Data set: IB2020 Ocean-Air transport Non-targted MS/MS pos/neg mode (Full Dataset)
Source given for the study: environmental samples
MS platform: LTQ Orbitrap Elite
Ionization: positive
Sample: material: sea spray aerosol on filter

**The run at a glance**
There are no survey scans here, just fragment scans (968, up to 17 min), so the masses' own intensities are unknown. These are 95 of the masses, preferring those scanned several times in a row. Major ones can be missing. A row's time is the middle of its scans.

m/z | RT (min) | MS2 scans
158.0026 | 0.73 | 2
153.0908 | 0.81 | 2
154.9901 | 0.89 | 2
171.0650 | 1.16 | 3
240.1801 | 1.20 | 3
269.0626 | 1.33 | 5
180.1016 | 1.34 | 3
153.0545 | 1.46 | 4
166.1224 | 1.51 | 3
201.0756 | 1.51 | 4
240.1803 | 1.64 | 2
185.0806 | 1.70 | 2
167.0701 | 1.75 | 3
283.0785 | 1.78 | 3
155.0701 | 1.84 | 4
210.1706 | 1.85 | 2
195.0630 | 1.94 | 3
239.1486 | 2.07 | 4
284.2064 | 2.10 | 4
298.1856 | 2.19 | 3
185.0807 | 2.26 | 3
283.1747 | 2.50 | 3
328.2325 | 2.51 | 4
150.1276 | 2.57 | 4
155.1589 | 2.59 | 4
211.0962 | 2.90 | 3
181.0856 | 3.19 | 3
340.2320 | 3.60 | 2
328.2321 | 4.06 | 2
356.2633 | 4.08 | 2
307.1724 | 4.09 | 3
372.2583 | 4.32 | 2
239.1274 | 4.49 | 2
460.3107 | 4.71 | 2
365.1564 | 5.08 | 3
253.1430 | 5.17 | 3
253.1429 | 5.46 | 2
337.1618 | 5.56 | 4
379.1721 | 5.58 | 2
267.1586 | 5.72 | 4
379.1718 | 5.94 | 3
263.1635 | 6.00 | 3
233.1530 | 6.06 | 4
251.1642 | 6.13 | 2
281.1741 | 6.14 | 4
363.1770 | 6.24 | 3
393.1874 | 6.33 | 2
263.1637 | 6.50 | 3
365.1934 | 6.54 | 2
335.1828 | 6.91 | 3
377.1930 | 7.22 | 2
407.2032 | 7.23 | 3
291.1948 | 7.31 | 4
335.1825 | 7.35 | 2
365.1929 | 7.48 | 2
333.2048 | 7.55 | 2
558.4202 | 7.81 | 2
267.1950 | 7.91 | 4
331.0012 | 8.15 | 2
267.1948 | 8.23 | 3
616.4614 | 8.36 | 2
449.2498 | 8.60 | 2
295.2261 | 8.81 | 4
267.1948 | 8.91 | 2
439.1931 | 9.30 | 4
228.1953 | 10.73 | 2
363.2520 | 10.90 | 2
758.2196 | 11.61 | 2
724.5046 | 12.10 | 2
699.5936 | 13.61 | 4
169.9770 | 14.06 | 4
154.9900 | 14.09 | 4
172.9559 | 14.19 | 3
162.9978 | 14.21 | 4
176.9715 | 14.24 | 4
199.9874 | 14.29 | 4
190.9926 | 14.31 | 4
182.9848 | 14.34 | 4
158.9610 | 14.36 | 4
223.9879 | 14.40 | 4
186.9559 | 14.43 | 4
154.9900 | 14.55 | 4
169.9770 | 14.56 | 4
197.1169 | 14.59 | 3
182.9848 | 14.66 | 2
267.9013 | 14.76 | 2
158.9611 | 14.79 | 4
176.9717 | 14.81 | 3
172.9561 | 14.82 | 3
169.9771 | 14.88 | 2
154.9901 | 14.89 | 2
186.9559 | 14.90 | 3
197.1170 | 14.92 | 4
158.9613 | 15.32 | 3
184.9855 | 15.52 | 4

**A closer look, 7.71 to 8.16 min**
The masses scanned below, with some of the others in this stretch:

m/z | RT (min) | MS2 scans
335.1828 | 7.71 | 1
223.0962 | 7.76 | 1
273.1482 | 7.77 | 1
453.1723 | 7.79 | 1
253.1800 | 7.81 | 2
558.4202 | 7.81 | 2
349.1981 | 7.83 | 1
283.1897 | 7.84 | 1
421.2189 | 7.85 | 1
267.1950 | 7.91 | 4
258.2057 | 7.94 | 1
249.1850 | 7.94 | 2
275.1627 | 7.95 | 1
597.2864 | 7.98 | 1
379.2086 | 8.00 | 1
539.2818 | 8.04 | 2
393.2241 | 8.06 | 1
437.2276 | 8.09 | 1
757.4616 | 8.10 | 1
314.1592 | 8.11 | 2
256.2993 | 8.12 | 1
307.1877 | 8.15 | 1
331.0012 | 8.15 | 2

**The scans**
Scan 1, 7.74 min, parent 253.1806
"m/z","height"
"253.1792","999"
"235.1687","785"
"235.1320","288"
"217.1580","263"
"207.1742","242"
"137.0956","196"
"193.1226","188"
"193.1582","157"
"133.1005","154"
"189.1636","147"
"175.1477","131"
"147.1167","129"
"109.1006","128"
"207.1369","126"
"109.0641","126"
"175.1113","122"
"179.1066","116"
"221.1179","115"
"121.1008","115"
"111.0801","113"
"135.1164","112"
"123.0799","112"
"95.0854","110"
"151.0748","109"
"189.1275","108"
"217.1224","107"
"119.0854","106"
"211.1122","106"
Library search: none. Formula: undetermined. Precursor loses H2O to 235.1687, CH2O2 to 207.1742, C2H4O2 to 193.1582, CH2O2 + H2O to 189.1636. Low-mass fragments fit 151.0748 C9H11O2+, 147.1167 C11H15+, 137.0956 C9H13O+, 135.1164 C10H15+, 133.1005 C10H13+, 123.0799 C8H11O+, 121.1008 C9H13+, 119.0854 C9H11+, 111.0801 C7H11O+, 109.1006 C8H13+, 109.0641 C7H9O+, 95.0854 C7H11+.

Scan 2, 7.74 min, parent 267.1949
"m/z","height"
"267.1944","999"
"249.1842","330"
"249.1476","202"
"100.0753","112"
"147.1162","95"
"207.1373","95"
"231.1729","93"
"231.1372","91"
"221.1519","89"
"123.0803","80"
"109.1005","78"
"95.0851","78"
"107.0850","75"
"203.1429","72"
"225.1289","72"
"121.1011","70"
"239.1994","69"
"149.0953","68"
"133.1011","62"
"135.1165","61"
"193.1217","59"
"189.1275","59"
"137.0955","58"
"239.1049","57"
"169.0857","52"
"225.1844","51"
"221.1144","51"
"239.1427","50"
Ion formula C16H27O3+; adduct and structure open. (p = 1.00).
Peak formulas, by exact mass:
95.0851 C7H11+
107.0850 C8H11+
109.1005 C8H13+
121.1011 C9H13+
123.0803 C8H11O+
133.1011 C10H13+
135.1165 C10H15+
137.0955 C9H13O+
147.1162 C11H15+
149.0953 C10H13O+
169.0857 C9H13O3+
189.1275 C13H17O+
193.1217 C12H17O2+
203.1429 C14H19O+
207.1373 C13H19O2+
221.1519 C14H21O2+
225.1844 C14H25O2+
231.1729 C16H23O+
239.1994 C15H27O2+
249.1842 C16H25O2+
267.1944 C16H27O3+ (precursor)

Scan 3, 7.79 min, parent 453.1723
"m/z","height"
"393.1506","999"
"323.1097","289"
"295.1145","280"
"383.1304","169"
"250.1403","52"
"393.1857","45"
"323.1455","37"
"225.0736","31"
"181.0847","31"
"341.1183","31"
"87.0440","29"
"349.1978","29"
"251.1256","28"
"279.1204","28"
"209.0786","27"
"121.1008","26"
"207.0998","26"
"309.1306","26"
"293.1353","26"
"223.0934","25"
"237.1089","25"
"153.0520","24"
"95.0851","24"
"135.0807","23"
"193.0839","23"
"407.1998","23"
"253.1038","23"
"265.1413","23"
Best ion formula, uncertain: C20H30NaO10+. (p = 0.71).
Peak formulas, by exact mass:
295.1145 C13H20NaO6+
323.1097 C14H20NaO7+
383.1304 C16H24NaO9+
393.1506 C18H26NaO8+

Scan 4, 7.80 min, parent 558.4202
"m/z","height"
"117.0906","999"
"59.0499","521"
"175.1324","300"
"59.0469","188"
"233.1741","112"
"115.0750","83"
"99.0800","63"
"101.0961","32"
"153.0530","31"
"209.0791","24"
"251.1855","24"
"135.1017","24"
Tentatively PPG (9), CC(O)COC(C)COC(C)COC(C)COC(C)COC(C)COC(C)COC(C)COC(C)CO (C27H56O10, [M+NH4]+). (p = 0.70). Class: Organooxygen compounds.
Peak formulas, by exact mass:
59.0499 C3H7O+
99.0800 C6H11O+
115.0750 C6H11O2+
117.0906 C6H13O2+
175.1324 C9H19O3+
233.1741 C12H25O4+
Candidates for C27H56O10 [M+NH4]+, with the chance of each:
PPG (9), CC(O)COC(C)COC(C)COC(C)COC(C)COC(C)COC(C)COC(C)COC(C)CO: 70%
none of these: 30%

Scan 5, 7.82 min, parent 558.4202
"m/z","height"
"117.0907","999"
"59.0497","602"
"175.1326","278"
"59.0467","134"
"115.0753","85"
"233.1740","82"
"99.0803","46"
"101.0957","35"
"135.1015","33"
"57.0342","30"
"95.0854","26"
[M+NH4]+ of C27H56O10, probably PPG (9), CC(O)COC(C)COC(C)COC(C)COC(C)COC(C)COC(C)COC(C)COC(C)CO. (p = 0.70). Class: Organooxygen compounds.
Peak formulas, by exact mass:
59.0497 C3H7O+
99.0803 C6H11O+
115.0753 C6H11O2+
117.0907 C6H13O2+
175.1326 C9H19O3+
233.1740 C12H25O4+
Candidates for C27H56O10 [M+NH4]+, with the chance of each:
PPG (9), CC(O)COC(C)COC(C)COC(C)COC(C)COC(C)COC(C)COC(C)COC(C)CO: 70%
none of these: 30%

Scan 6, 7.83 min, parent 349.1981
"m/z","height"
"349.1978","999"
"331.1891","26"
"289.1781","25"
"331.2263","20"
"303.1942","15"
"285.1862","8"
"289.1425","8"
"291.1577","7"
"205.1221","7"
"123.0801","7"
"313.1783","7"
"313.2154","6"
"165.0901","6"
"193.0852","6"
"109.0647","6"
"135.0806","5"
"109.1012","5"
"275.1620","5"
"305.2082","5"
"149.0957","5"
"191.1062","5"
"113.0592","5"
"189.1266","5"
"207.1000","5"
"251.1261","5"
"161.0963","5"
C18H30NaO5+; most likely C18H30O5 as [M+Na]+. No structure assigned. A better scan would help confirm this. (p = 0.72).
Peak formulas, by exact mass:
109.0647 C7H9O+
109.1012 C8H13+
113.0592 C6H9O2+
123.0801 C8H11O+
135.0806 C9H11O+
149.0957 C10H13O+
161.0963 C11H13O+
165.0901 C10H13O2+
189.1266 C13H17O+
191.1062 C12H15O2+
193.0852 C11H13O3+
205.1221 C13H17O2+
207.1000 C12H15O3+
251.1261 C14H19O4+
289.1781 C18H25O3+
305.2082 C17H30NaO3+
349.1978 C18H30NaO5+ (precursor)

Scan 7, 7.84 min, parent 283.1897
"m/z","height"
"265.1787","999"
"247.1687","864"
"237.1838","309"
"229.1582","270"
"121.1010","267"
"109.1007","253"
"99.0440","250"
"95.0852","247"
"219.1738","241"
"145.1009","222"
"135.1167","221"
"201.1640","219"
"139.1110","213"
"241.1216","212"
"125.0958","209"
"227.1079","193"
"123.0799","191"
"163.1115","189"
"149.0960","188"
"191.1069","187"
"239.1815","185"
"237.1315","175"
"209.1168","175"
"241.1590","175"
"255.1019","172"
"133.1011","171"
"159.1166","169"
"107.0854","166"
C16H27O4+; most likely C16H26O4 as [M+H]+. No structure assigned. (p = 0.84).
Peak formulas, by exact mass:
95.0852 C7H11+
99.0440 C5H7O2+
107.0854 C8H11+
109.1007 C8H13+
121.1010 C9H13+
123.0799 C8H11O+
125.0958 C8H13O+
133.1011 C10H13+
135.1167 C10H15+
139.1110 C9H15O+
145.1009 C11H13+
149.0960 C10H13O+
163.1115 C11H15O+
201.1640 C15H21+
209.1168 C12H17O3+
219.1738 C15H23O+
229.1582 C16H21O+
237.1838 C15H25O2+
247.1687 C16H23O2+
265.1787 C16H25O3+

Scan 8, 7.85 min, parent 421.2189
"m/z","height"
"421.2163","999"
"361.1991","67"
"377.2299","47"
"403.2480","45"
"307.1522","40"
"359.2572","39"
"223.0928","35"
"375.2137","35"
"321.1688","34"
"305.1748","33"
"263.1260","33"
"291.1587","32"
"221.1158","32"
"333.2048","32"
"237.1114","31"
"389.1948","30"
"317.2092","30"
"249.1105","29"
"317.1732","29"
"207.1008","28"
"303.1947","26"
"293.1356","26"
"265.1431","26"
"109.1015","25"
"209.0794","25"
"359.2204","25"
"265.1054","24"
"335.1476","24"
C21H34NaO7+; most likely C21H34O7 as [M+Na]+. No structure assigned. A better scan would help confirm this. (p = 0.83).
Peak formulas, by exact mass:
109.1015 C8H13+
207.1008 C12H15O3+
209.0794 C11H13O4+
221.1158 C13H17O3+
223.0928 C10H16NaO4+
237.1114 C13H17O4+
249.1105 C14H17O4+
263.1260 C15H19O4+
265.1054 C14H17O5+
265.1431 C15H21O4+
291.1587 C17H23O4+
293.1356 C14H22NaO5+
303.1947 C19H27O3+
307.1522 C17H23O5+
317.1732 C19H25O4+
317.2092 C20H29O3+
321.1688 C18H25O5+
333.2048 C20H29O4+
361.1991 C21H29O5+
375.2137 C20H32NaO5+
421.2163 C21H34NaO7+ (precursor)

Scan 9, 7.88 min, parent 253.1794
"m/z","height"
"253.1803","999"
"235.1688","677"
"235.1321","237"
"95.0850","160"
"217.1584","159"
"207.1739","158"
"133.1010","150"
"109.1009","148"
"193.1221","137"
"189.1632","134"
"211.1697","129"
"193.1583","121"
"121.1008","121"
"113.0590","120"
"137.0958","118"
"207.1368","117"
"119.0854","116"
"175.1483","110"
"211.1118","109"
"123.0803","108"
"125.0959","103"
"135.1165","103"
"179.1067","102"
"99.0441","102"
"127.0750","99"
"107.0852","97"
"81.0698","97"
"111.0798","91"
C15H25O3+; most likely C15H24O3 as [M+H]+. No structure assigned. (p = 0.94).
Peak formulas, by exact mass:
81.0698 C6H9+
95.0850 C7H11+
99.0441 C5H7O2+
107.0852 C8H11+
109.1009 C8H13+
111.0798 C7H11O+
113.0590 C6H9O2+
119.0854 C9H11+
121.1008 C9H13+
123.0803 C8H11O+
125.0959 C8H13O+
127.0750 C7H11O2+
133.1010 C10H13+
135.1165 C10H15+
137.0958 C9H13O+
175.1483 C13H19+
179.1067 C11H15O2+
189.1632 C14H21+
193.1221 C12H17O2+
193.1583 C13H21O+
207.1368 C13H19O2+
207.1739 C14H23O+
217.1584 C15H21O+
235.1688 C15H23O2+
253.1803 C15H25O3+ (precursor)
Candidates for C15H24O3 [M+H]+, with the chance of each:
9-(3,5-dimethylfuran-2-yl)-nonanoic acid, Cc1cc(C)c(CCCCCCCCC(=O)O)o1: 8%
3-Methyl-5-propyl-2-furanheptanoic acid, CCCc1cc(C)c(CCCCCCC(=O)O)o1: 4%
none of these: 88%

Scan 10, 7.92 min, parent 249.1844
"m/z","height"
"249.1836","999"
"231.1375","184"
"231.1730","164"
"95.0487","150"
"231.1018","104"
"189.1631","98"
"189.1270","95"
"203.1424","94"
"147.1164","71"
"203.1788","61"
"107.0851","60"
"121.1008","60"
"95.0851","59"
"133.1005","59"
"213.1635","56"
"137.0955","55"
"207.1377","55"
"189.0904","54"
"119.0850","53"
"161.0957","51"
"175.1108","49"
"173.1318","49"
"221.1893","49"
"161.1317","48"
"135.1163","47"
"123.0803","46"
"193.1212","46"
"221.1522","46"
Ion formula C16H25O2+; adduct and structure open. (p = 1.00).
Peak formulas, by exact mass:
95.0487 C6H7O+
95.0851 C7H11+
107.0851 C8H11+
119.0850 C9H11+
121.1008 C9H13+
123.0803 C8H11O+
133.1005 C10H13+
135.1163 C10H15+
137.0955 C9H13O+
147.1164 C11H15+
161.0957 C11H13O+
161.1317 C12H17+
173.1318 C13H17+
175.1108 C12H15O+
189.1270 C13H17O+
189.1631 C14H21+
193.1212 C12H17O2+
203.1424 C14H19O+
203.1788 C15H23+
207.1377 C13H19O2+
213.1635 C16H21+
221.1522 C14H21O2+
221.1893 C15H25O+
231.1730 C16H23O+
249.1836 C16H25O2+ (precursor)

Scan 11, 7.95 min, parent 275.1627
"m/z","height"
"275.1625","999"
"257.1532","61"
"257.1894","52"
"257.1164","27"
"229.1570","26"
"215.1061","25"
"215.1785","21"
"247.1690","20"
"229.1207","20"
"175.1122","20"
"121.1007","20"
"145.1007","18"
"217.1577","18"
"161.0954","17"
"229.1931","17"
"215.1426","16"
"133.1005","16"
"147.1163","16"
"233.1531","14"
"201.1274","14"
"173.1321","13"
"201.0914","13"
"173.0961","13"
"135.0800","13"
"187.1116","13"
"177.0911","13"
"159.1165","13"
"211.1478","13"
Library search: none. Formula: undetermined. Precursor loses C2H2O to 233.1531, CH2O2 to 229.1570, C2H6O to 229.1207, C2H4O2 to 215.1426. Low-mass fragments fit 173.1321 C13H17+, 159.1165 C12H15+, 147.1163 C11H15+, 145.1007 C11H13+, 135.0800 C9H11O+, 133.1005 C10H13+, 121.1007 C9H13+.

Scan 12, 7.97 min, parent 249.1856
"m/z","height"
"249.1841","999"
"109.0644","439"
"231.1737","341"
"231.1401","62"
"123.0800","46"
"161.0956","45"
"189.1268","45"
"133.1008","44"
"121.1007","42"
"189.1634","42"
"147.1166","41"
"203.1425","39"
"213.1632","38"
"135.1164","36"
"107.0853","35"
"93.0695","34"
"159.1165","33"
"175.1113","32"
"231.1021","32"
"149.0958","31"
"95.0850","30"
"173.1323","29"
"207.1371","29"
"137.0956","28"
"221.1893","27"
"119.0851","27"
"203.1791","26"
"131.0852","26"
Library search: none. Formula: undetermined. Precursor loses H2O to 231.1737. Low-mass fragments fit 173.1323 C13H17+, 159.1165 C12H15+, 149.0958 C10H13O+, 147.1166 C11H15+, 137.0956 C9H13O+, 135.1164 C10H15+, 133.1008 C10H13+, 131.0852 C10H11+, 123.0800 C8H11O+, 121.1007 C9H13+, 119.0851 C9H11+, 109.0644 C7H9O+, 107.0853 C8H11+, 95.0850 C7H11+, 93.0695 C7H9+.

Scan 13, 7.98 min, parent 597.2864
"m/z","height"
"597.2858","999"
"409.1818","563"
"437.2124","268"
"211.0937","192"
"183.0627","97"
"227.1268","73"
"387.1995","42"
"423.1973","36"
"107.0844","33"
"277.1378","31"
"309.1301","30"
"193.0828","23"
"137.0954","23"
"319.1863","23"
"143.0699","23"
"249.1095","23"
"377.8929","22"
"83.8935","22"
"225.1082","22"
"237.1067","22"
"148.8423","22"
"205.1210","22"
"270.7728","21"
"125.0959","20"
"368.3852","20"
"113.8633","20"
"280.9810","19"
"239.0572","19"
Best ion formula, uncertain: C28H46NaO12+.
Peak formulas, by exact mass:
107.0844 C8H11+
137.0954 C9H13O+
143.0699 C7H11O3+
183.0627 C7H12NaO4+
193.0828 C9H14NaO3+
211.0937 C9H16NaO4+
227.1268 C12H19O4+
249.1095 C12H18NaO4+
309.1301 C14H22NaO6+
319.1863 C17H28NaO4+
387.1995 C19H31O8+
409.1818 C19H30NaO8+
423.1973 C20H32NaO8+
437.2124 C21H34NaO8+
597.2858 C28H46NaO12+ (precursor)

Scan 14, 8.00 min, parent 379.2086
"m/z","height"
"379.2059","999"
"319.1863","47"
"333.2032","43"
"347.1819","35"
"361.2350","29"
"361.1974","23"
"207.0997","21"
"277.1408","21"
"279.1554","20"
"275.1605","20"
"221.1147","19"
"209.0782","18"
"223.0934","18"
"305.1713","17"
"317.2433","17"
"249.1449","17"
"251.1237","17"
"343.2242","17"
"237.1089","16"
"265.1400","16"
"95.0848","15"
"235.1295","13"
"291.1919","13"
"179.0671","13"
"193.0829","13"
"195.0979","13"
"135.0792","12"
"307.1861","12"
C19H32NaO6+; most likely C19H32O6 as [M+Na]+. No structure assigned. (p = 0.75).
Peak formulas, by exact mass:
95.0848 C7H11+
135.0792 C9H11O+
179.0671 C8H12NaO3+
193.0829 C9H14NaO3+
195.0979 C9H16NaO3+
209.0782 C9H14NaO4+
221.1147 C11H18NaO3+
223.0934 C10H16NaO4+
235.1295 C12H20NaO3+
237.1089 C11H18NaO4+
249.1449 C13H22NaO3+
251.1237 C12H20NaO4+
265.1400 C13H22NaO4+
275.1605 C15H24NaO3+
277.1408 C14H22NaO4+
279.1554 C14H24NaO4+
291.1919 C16H28NaO3+
305.1713 C16H26NaO4+
307.1861 C16H28NaO4+
319.1863 C17H28NaO4+
333.2032 C18H30NaO4+
347.1819 C18H28NaO5+
361.1974 C19H30NaO5+
379.2059 C19H32NaO6+ (precursor)

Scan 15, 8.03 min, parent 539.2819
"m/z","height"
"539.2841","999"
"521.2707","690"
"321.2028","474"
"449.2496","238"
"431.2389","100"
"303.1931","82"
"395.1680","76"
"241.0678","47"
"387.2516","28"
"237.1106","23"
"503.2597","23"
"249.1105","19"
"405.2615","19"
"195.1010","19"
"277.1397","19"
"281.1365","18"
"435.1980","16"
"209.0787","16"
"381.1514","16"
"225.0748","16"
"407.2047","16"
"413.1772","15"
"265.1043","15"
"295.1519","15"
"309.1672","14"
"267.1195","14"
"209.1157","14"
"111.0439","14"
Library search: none. Ranked ion formulas (unconfirmed): C27H40N4NaO6+, score 0.12. Precursor loses H2O to 521.2707.

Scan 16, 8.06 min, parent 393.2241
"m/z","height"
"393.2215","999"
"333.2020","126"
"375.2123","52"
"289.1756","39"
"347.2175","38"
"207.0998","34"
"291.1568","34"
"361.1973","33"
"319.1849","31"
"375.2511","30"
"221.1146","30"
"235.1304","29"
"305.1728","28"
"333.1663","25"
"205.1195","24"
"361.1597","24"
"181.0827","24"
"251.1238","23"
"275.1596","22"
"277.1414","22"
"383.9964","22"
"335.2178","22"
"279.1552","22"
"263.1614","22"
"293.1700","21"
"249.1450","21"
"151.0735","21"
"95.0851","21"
C20H34NaO6+; most likely C20H34O6 as [M+Na]+. No structure assigned. A better scan would help confirm this. (p = 0.72).
Peak formulas, by exact mass:
95.0851 C7H11+
181.0827 C8H14NaO3+
205.1195 C11H18NaO2+
221.1146 C11H18NaO3+
235.1304 C12H20NaO3+
249.1450 C13H22NaO3+
251.1238 C12H20NaO4+
263.1614 C14H24NaO3+
279.1552 C14H24NaO4+
289.1756 C16H26NaO3+
305.1728 C18H25O4+
333.1663 C17H26NaO5+
333.2020 C18H30NaO4+
335.2178 C18H32NaO4+
347.2175 C19H32NaO4+
361.1973 C19H30NaO5+
375.2123 C20H32NaO5+
393.2215 C20H34NaO6+ (precursor)

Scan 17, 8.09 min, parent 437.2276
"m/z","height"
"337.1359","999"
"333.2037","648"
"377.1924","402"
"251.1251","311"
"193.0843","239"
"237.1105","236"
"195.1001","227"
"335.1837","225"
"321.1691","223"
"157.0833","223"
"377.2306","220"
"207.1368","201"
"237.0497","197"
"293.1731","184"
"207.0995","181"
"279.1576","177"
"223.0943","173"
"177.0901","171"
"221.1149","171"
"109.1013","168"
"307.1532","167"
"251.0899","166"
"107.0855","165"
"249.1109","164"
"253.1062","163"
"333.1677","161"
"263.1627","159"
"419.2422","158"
Best ion formula, uncertain: C18H39NaO8P+. A better scan would help confirm this.

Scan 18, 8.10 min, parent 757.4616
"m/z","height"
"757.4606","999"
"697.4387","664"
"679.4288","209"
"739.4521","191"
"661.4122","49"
C42H65N2O10+; most likely C42H64N2O10 as [M+H]+. No structure assigned. (p = 0.74).
Peak formulas, by exact mass:
679.4288 C40H59N2O7+
697.4387 C40H61N2O8+
739.4521 C42H63N2O9+
757.4606 C42H65N2O10+ (precursor)
Candidates for C42H64N2O10 [M+H]+, with the chance of each:
CNCCNCC1(O)C2OC(=O)C=C2C2C(CC3(O)C2(C)CCC2C3(O)CC3CC(C(C)C4CCCC4)CCC4C(O)CCC2(C=O)C34OC(C)=O)C1O (in silico): 5%
CNCCNCC1(O)C2OC(=O)C=C2C2C(CC3(OC(C)=O)C2(C)CCC2C3(O)CC3CC(C(C)C4CCCC4)CCC4C(O)CCC2(C=O)C34O)C1O (in silico): 3%
CNCCNCC1(O)C2OC(=O)C=C2C2C(CC3(O)C2(C)CCC2C3(O)CC3CC(C(C)C4CCCC4)CCC4C(OC(C)=O)CCC2(C=O)C34O)C1O (in silico): 3%
none of these: 89%

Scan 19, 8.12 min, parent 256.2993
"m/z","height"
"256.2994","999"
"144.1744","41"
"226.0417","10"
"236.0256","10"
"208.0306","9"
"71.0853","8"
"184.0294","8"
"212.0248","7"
Ion formula C17H38N+; adduct and structure open. (p = 0.94).
Peak formulas, by exact mass:
71.0853 C5H11+
144.1744 C9H22N+
256.2994 C17H38N+ (precursor)

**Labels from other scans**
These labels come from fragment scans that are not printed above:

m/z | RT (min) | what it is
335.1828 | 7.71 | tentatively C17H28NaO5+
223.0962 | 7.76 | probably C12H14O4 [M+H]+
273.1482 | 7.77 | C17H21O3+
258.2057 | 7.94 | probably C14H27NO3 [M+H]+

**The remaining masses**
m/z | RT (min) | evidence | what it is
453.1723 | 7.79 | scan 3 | tentatively C20H30NaO10+
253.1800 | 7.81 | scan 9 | probably C15H24O3 [M+H]+
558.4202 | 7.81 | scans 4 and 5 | likely PPG (9), C27H56O10 [M+NH4]+, usually a lab contaminant
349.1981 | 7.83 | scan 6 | probably C18H30O5 [M+Na]+
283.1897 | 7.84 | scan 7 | probably C16H26O4 [M+H]+
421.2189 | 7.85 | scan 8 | probably C21H34O7 [M+Na]+
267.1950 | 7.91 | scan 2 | C16H27O3+
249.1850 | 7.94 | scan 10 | C16H25O2+
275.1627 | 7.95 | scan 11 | unknown
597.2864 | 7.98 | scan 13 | tentatively C28H46NaO12+
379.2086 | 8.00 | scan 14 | probably C19H32O6 [M+Na]+
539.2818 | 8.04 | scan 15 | unknown
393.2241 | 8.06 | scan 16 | probably C20H34O6 [M+Na]+
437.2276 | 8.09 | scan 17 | tentatively C18H39NaO8P+
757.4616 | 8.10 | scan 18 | probably C42H64N2O10 [M+H]+
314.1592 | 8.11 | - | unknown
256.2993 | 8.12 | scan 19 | C17H38N+
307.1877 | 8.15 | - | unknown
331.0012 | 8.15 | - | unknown